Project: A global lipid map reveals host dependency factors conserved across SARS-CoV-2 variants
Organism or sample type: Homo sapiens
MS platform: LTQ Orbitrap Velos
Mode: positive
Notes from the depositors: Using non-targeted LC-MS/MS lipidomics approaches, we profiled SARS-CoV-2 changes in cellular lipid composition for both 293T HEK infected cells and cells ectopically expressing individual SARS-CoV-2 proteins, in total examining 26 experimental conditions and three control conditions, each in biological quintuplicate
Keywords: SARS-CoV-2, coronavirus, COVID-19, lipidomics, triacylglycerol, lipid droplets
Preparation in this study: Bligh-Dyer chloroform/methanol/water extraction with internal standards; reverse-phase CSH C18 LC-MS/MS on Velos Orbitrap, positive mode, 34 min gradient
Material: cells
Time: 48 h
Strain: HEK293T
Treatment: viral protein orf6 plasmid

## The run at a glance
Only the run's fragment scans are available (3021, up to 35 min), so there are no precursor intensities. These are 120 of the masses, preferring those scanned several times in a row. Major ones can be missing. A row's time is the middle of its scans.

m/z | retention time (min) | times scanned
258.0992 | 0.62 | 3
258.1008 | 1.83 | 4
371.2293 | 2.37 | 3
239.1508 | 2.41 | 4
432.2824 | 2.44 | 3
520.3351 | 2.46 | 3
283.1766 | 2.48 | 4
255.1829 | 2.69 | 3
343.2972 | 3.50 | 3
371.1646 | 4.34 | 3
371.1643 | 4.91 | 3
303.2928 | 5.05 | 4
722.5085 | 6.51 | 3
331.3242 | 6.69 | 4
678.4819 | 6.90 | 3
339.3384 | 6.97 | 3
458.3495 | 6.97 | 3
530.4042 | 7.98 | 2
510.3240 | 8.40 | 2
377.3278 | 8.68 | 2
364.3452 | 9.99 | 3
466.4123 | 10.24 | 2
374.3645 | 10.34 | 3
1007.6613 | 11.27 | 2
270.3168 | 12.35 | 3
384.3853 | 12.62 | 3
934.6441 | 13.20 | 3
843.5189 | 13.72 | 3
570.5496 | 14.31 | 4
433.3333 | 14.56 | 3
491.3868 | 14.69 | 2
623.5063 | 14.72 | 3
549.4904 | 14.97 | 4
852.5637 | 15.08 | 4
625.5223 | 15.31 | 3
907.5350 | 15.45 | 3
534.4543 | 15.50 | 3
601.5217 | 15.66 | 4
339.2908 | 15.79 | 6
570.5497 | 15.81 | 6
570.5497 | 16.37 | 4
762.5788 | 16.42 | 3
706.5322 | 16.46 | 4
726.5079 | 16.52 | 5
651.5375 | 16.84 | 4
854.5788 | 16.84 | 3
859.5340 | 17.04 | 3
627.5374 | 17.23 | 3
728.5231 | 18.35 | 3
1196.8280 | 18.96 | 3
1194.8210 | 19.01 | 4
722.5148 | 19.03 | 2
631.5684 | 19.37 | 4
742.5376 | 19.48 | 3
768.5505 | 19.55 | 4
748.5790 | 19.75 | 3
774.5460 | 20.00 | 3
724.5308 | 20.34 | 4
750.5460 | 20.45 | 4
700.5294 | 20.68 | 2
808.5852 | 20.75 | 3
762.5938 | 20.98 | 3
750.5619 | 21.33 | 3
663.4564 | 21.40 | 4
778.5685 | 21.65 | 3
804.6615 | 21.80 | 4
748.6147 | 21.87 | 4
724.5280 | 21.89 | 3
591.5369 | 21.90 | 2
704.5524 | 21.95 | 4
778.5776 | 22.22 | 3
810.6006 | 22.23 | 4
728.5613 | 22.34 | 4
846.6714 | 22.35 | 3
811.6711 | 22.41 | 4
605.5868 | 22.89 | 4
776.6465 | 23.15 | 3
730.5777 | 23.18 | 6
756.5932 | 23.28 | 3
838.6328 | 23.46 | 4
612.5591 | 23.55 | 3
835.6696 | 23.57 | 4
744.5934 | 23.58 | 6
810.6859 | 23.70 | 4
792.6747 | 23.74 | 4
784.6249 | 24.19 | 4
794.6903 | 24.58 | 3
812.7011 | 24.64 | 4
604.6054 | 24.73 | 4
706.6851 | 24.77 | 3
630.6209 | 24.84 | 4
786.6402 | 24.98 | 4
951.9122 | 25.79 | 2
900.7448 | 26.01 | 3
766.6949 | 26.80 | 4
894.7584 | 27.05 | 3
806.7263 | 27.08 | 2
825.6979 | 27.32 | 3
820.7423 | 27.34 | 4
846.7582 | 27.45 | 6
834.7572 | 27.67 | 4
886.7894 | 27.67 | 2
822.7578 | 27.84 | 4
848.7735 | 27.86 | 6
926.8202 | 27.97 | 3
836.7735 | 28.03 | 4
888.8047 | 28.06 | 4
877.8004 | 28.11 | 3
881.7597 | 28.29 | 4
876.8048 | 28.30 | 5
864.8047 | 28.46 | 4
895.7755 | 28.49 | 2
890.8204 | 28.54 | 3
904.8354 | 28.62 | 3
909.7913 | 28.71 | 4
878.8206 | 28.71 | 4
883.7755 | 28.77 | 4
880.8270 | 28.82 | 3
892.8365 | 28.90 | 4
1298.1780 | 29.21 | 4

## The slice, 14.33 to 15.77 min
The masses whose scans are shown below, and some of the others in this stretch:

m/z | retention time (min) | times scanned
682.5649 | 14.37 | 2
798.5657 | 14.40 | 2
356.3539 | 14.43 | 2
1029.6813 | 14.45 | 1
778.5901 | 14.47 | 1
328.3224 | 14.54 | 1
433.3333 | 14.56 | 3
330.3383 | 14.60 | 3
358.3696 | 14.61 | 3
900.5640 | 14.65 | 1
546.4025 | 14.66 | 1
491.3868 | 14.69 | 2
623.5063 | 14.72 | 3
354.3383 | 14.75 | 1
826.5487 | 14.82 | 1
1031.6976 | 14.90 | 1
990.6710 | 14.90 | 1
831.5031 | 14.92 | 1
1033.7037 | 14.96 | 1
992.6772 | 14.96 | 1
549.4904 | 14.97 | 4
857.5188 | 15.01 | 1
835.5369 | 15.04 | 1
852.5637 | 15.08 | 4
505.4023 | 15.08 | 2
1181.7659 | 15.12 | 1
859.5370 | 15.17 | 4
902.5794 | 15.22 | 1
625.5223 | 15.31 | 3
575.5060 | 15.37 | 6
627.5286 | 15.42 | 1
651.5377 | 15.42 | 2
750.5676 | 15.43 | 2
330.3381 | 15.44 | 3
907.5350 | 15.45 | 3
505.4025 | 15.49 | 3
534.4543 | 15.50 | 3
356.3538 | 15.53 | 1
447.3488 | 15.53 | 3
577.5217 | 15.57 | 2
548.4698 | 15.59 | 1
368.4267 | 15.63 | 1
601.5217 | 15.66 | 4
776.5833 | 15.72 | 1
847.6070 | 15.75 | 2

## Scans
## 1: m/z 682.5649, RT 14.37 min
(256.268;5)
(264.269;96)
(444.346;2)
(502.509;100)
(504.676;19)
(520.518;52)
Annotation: Composition C40H76NO7+; not identified further. This scan alone may not settle the call.

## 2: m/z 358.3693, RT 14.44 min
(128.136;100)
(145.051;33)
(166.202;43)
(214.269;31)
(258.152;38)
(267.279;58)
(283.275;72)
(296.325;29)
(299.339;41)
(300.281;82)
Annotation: Ion formula probably C22H48NO2+.

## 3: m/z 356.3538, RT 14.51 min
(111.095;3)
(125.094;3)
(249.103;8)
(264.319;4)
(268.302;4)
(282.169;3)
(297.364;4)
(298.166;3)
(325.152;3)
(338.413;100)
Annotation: Composition C22H46NO2+; not identified further. Some main peaks are unassigned, so the spectrum may be mixed.

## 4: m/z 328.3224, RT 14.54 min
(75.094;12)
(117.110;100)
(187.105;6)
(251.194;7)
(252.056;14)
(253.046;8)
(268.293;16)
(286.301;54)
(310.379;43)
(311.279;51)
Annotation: Composition C20H42NO2+; not identified further. Some main peaks are unassigned, so the spectrum may be mixed.

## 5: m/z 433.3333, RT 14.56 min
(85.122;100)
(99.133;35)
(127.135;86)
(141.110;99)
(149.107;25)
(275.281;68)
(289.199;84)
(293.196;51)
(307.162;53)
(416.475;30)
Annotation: Ion formula probably C27H45O4+. This scan alone may not settle the call. Some main peaks are unassigned, so the spectrum may be mixed.

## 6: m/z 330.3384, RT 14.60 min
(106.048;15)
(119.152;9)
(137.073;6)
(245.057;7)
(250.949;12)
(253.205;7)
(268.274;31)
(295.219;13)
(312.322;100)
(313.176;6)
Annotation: Ion formula probably C20H44NO2+. This scan alone may not settle the call. Some main peaks are unassigned, so the spectrum may be mixed.

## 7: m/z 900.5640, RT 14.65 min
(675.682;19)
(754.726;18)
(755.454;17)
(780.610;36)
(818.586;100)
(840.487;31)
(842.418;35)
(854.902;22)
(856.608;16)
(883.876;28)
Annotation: Ion formula probably C47H83NO13P+. This scan alone may not settle the call. Some main peaks are unassigned, so the spectrum may be mixed.

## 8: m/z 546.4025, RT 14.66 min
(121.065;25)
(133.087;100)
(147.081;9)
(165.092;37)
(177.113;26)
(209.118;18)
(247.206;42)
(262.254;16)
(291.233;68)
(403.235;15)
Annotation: Tentatively CCCCCCCCCc1ccc(OCCOCCOCCOCCOCCOCCOCCO)cc1 or a related isomer (C29H52O8, [M+NH4]+). Confidence 0.51.
Fragment ions: 121.065 = C8H9O+; 147.081 = C10H11O+; 165.092 = C10H13O2+; 209.118 = C12H17O3+; 247.206 = C17H27O+; 262.254 = C18H32N+; 291.233 = C19H31O2+; 403.235 = C20H35O8+
Structure candidates for C29H52O8 [M+NH4]+, most likely first: 21% CCCCCCCCCc1ccc(OCCOCCOCCOCCOCCOCCOCCO)cc1; 17% CCCCCCC(C)(C)c1ccc(OCCOCCOCCOCCOCCOCCOCCO)cc1; 62% other

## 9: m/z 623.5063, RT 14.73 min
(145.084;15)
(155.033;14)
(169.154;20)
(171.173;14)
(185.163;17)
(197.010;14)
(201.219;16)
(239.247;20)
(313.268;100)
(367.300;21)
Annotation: Composition C41H67O4+; not identified further. This scan alone may not settle the call. Some main peaks are unassigned, so the spectrum may be mixed.

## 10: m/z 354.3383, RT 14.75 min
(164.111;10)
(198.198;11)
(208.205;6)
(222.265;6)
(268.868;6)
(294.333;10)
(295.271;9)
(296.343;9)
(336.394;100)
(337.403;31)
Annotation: Ion formula probably C22H44NO2+. This scan alone may not settle the call. Some main peaks are unassigned, so the spectrum may be mixed.

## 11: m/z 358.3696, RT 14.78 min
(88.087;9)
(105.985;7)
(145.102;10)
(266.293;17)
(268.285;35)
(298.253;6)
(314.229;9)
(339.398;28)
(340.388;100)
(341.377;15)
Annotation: Ion formula probably C22H48NO2+. Some main peaks are unassigned, so the spectrum may be mixed.

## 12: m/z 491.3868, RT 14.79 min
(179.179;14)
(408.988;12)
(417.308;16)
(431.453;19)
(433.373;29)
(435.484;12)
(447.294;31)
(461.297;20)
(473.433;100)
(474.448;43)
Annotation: Ion formula probably C29H51N2O4+. This scan alone may not settle the call. Some main peaks are unassigned, so the spectrum may be mixed.

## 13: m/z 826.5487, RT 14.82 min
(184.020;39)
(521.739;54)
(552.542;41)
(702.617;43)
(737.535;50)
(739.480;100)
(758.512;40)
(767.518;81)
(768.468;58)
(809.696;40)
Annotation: Ion formula probably C41H81NO13P+. Another ion of the same compound would help confirm this.

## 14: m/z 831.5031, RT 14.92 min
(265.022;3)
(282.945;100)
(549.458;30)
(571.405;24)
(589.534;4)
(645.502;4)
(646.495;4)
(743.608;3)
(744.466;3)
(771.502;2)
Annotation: Ion formula probably C41H77NaO13P+. This scan alone may not settle the call.

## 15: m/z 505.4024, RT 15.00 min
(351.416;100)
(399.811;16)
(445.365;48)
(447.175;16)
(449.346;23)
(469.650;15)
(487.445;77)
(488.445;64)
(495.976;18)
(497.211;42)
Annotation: Ion formula probably C30H53N2O4+. This scan alone may not settle the call. Some main peaks are unassigned, so the spectrum may be mixed.

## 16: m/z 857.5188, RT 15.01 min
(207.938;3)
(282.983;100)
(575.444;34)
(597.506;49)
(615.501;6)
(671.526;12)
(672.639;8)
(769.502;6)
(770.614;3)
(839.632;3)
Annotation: Ion C43H79NaO13P+, likely [M+Na]+ of C43H79O13P; structure open. This scan alone may not settle the call. Confidence 0.71.
Fragment ions: 282.983 = C5H9NaO10P+; 575.444 = C30H65NaO6P+; 615.501 = C39H67O5+; 769.502 = C40H75NaO10P+ (C3H4O3 lost)

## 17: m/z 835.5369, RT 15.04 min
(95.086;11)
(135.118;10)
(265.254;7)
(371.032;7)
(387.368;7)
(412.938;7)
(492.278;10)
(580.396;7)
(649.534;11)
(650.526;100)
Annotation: Elutes with scan 16, and the two masses fit one molecule, C43H79O13P, as [M+Na]+ there and [M+H]+ here. Going by this scan only: Ion formula probably C48H76NaO10+. Confidence 0.55.
Fragment ions: 95.086 = C7H11+; 265.254 = C18H33O+; 649.534 = C45H70NaO+; 650.526 = C41H71NaO4+•

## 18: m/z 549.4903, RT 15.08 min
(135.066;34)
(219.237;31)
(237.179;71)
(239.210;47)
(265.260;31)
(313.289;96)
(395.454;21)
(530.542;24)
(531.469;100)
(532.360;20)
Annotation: Ion formula probably C35H65O4+. This scan alone may not settle the call. Some main peaks are unassigned, so the spectrum may be mixed.

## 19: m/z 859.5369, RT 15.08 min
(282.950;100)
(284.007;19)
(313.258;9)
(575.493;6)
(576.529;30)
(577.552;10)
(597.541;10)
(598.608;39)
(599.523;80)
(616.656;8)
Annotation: Ion formula probably C50H76NaO10+. This scan alone may not settle the call. Some main peaks are unassigned, so the spectrum may be mixed.

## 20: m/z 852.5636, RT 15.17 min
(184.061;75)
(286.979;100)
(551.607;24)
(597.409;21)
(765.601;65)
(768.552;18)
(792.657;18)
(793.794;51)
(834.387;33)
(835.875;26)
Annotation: Elutes with scan 16, and the two masses fit one molecule, C43H79O13P, as [M+Na]+ there and [M+NH4]+ here. That would make the ion C43H83NO13P+.

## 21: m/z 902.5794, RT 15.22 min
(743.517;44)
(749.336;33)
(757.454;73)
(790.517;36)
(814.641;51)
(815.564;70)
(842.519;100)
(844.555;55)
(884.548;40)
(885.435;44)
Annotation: Ion formula probably C47H85NO13P+. This scan alone may not settle the call.

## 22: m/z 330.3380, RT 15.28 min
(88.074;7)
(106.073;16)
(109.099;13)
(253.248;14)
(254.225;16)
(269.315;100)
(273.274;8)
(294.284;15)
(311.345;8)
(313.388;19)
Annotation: Ion formula probably C20H44NO2+. Some main peaks are unassigned, so the spectrum may be mixed.

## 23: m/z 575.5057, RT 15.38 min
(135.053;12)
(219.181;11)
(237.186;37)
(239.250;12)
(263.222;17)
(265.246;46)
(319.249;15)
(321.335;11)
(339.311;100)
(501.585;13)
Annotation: Ion formula probably C37H67O4+. This scan alone may not settle the call. Some main peaks are unassigned, so the spectrum may be mixed.

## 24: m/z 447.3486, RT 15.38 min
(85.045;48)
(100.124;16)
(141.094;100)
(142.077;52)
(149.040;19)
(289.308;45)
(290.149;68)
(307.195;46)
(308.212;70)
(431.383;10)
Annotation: Ion formula probably C28H47O4+. This scan alone may not settle the call. Some main peaks are unassigned, so the spectrum may be mixed.

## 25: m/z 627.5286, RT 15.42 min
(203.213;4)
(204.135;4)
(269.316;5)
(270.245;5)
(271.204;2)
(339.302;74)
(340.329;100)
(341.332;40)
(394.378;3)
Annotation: Ion formula probably C41H69O4+. What was isolated is the M+2 isotope of that ion.

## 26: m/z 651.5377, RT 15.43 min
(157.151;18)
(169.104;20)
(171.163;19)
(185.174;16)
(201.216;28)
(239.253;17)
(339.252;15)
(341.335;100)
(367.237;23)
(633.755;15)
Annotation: Composition C43H71O4+; not identified further. This scan alone may not settle the call. Some main peaks are unassigned, so the spectrum may be mixed.

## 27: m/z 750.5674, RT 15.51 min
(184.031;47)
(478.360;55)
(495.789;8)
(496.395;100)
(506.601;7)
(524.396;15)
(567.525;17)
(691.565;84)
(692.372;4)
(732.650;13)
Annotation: Ion formula probably C40H81NO9P+. This scan alone may not settle the call.

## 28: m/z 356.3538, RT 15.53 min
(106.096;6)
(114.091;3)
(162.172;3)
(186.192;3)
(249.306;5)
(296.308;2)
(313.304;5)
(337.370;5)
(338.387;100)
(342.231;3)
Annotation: Ion formula probably C22H46NO2+. Some main peaks are unassigned, so the spectrum may be mixed.

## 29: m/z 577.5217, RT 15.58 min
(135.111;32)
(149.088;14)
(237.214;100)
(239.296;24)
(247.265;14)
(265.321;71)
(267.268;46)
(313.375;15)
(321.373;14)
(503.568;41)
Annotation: Ion formula probably C37H69O4+. Some main peaks are unassigned, so the spectrum may be mixed.

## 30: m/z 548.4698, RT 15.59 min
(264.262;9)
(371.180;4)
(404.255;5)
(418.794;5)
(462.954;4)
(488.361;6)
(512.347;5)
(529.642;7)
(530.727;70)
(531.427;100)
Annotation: Ion formula probably C34H62NO4+. This scan alone may not settle the call.

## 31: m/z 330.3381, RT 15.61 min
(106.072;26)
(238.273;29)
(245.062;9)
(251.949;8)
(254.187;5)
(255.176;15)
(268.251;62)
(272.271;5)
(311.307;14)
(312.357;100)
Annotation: Ion formula probably C20H44NO2+. Some main peaks are unassigned, so the spectrum may be mixed.

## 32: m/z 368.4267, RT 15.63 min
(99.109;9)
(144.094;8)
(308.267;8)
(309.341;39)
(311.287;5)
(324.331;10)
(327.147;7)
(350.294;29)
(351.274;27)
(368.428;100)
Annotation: Ion formula probably C25H54N+.

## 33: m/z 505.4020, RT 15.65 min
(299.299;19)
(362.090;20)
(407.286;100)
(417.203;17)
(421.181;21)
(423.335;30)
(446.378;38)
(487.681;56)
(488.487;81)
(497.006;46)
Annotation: Ion formula probably C30H53N2O4+. This scan alone may not settle the call. Some main peaks are unassigned, so the spectrum may be mixed.

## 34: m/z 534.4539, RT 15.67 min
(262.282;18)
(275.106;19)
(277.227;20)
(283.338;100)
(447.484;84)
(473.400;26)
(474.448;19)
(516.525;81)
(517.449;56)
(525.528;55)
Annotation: Ion formula probably C33H60NO4+.

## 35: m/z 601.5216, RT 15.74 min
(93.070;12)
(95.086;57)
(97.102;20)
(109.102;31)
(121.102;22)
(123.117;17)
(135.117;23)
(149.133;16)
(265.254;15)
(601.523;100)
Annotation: Ion C39H69O4+, likely [M+H-H2O]+ of C39H70O5; structure open. Confidence 0.83.
Fragment ions: 93.070 = C7H9+; 95.086 = C7H11+; 97.102 = C7H13+; 109.102 = C8H13+; 121.102 = C9H13+; 123.117 = C9H15+; 135.117 = C10H15+; 149.133 = C11H17+; 265.254 = C18H33O+; 601.523 = C39H69O4+ (precursor)

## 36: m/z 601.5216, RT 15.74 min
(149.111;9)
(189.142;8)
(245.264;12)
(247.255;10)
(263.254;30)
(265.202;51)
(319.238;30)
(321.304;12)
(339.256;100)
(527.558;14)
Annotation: Ion formula probably C39H69O4+. This scan alone may not settle the call. Some main peaks are unassigned, so the spectrum may be mixed.

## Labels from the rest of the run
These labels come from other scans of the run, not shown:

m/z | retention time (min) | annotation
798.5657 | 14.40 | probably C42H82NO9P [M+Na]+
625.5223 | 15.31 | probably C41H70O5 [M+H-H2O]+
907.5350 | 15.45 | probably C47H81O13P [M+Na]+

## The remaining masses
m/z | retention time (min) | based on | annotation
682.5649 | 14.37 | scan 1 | probably C40H76NO7+
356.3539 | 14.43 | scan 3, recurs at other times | probably C22H46NO2+ (the spectrum may be mixed) (perhaps background, or a peak's tail)
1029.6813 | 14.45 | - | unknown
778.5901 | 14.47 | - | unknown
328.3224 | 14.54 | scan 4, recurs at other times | probably C20H42NO2+ (the spectrum may be mixed) (perhaps background, or a peak's tail)
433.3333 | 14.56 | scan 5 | tentatively C27H45O4+ (the spectrum may be mixed)
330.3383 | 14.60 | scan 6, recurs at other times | tentatively C20H44NO2+ (the spectrum may be mixed) (perhaps background, or a peak's tail)
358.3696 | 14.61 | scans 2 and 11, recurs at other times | tentatively C22H48NO2+ (perhaps background, or a peak's tail)
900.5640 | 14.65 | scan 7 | tentatively C47H83NO13P+ (the spectrum may be mixed)
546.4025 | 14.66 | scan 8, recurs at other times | tentatively CCCCCCCCCc1ccc(OCCOCCOCCOCCOCCOCCOCCO)cc1 or an isomer, C29H52O8 [M+NH4]+, usually a lab contaminant (perhaps background, or a peak's tail)
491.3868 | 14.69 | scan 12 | tentatively C29H51N2O4+ (the spectrum may be mixed)
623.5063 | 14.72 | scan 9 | probably C41H67O4+ (the spectrum may be mixed)
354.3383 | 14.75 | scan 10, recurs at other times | tentatively C22H44NO2+ (the spectrum may be mixed) (perhaps background, or a peak's tail)
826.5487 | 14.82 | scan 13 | tentatively C41H81NO13P+
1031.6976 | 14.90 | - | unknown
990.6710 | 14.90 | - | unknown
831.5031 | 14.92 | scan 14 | tentatively C41H77NaO13P+
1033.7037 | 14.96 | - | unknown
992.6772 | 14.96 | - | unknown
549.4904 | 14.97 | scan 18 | tentatively C35H65O4+ (the spectrum may be mixed)
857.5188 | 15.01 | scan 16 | probably C43H79O13P [M+Na]+
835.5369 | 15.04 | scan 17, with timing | tentatively C48H76NaO10+, though it may just be [M+H]+ of the molecule that gives 857.5188 (C43H79O13P)
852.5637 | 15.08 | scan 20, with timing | probably [M+NH4]+ of the molecule that gives 857.5188 (C43H79O13P)
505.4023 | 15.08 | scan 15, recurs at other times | tentatively C30H53N2O4+ (the spectrum may be mixed) (perhaps background, or a peak's tail)
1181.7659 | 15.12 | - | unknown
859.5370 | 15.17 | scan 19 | tentatively C50H76NaO10+ (the spectrum may be mixed)
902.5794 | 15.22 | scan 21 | tentatively C47H85NO13P+
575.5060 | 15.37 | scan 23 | tentatively C37H67O4+ (the spectrum may be mixed)
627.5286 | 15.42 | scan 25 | perhaps an isotope peak of C41H69O4+
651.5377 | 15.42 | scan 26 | probably C43H71O4+ (the spectrum may be mixed)
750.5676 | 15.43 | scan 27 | tentatively C40H81NO9P+
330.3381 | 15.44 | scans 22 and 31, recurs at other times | tentatively C20H44NO2+ (the spectrum may be mixed) (perhaps background, or a peak's tail)
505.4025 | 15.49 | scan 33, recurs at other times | tentatively C30H53N2O4+ (the spectrum may be mixed) (perhaps background, or a peak's tail)
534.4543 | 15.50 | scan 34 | tentatively C33H60NO4+
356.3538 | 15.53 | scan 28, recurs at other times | tentatively C22H46NO2+ (the spectrum may be mixed) (perhaps background, or a peak's tail)
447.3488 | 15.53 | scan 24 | tentatively C28H47O4+ (the spectrum may be mixed)
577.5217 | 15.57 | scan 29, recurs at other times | tentatively C37H69O4+ (the spectrum may be mixed) (perhaps background, or a peak's tail)
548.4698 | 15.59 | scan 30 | tentatively C34H62NO4+
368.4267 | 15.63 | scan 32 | tentatively C25H54N+
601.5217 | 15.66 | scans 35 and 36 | probably C39H70O5 [M+H-H2O]+
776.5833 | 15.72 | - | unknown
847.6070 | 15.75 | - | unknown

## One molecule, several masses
- At 15.01 min, 2 masses probably come from one molecule, C43H79O13P: 857.5188 [M+Na]+ and 852.5637 [M+NH4]+.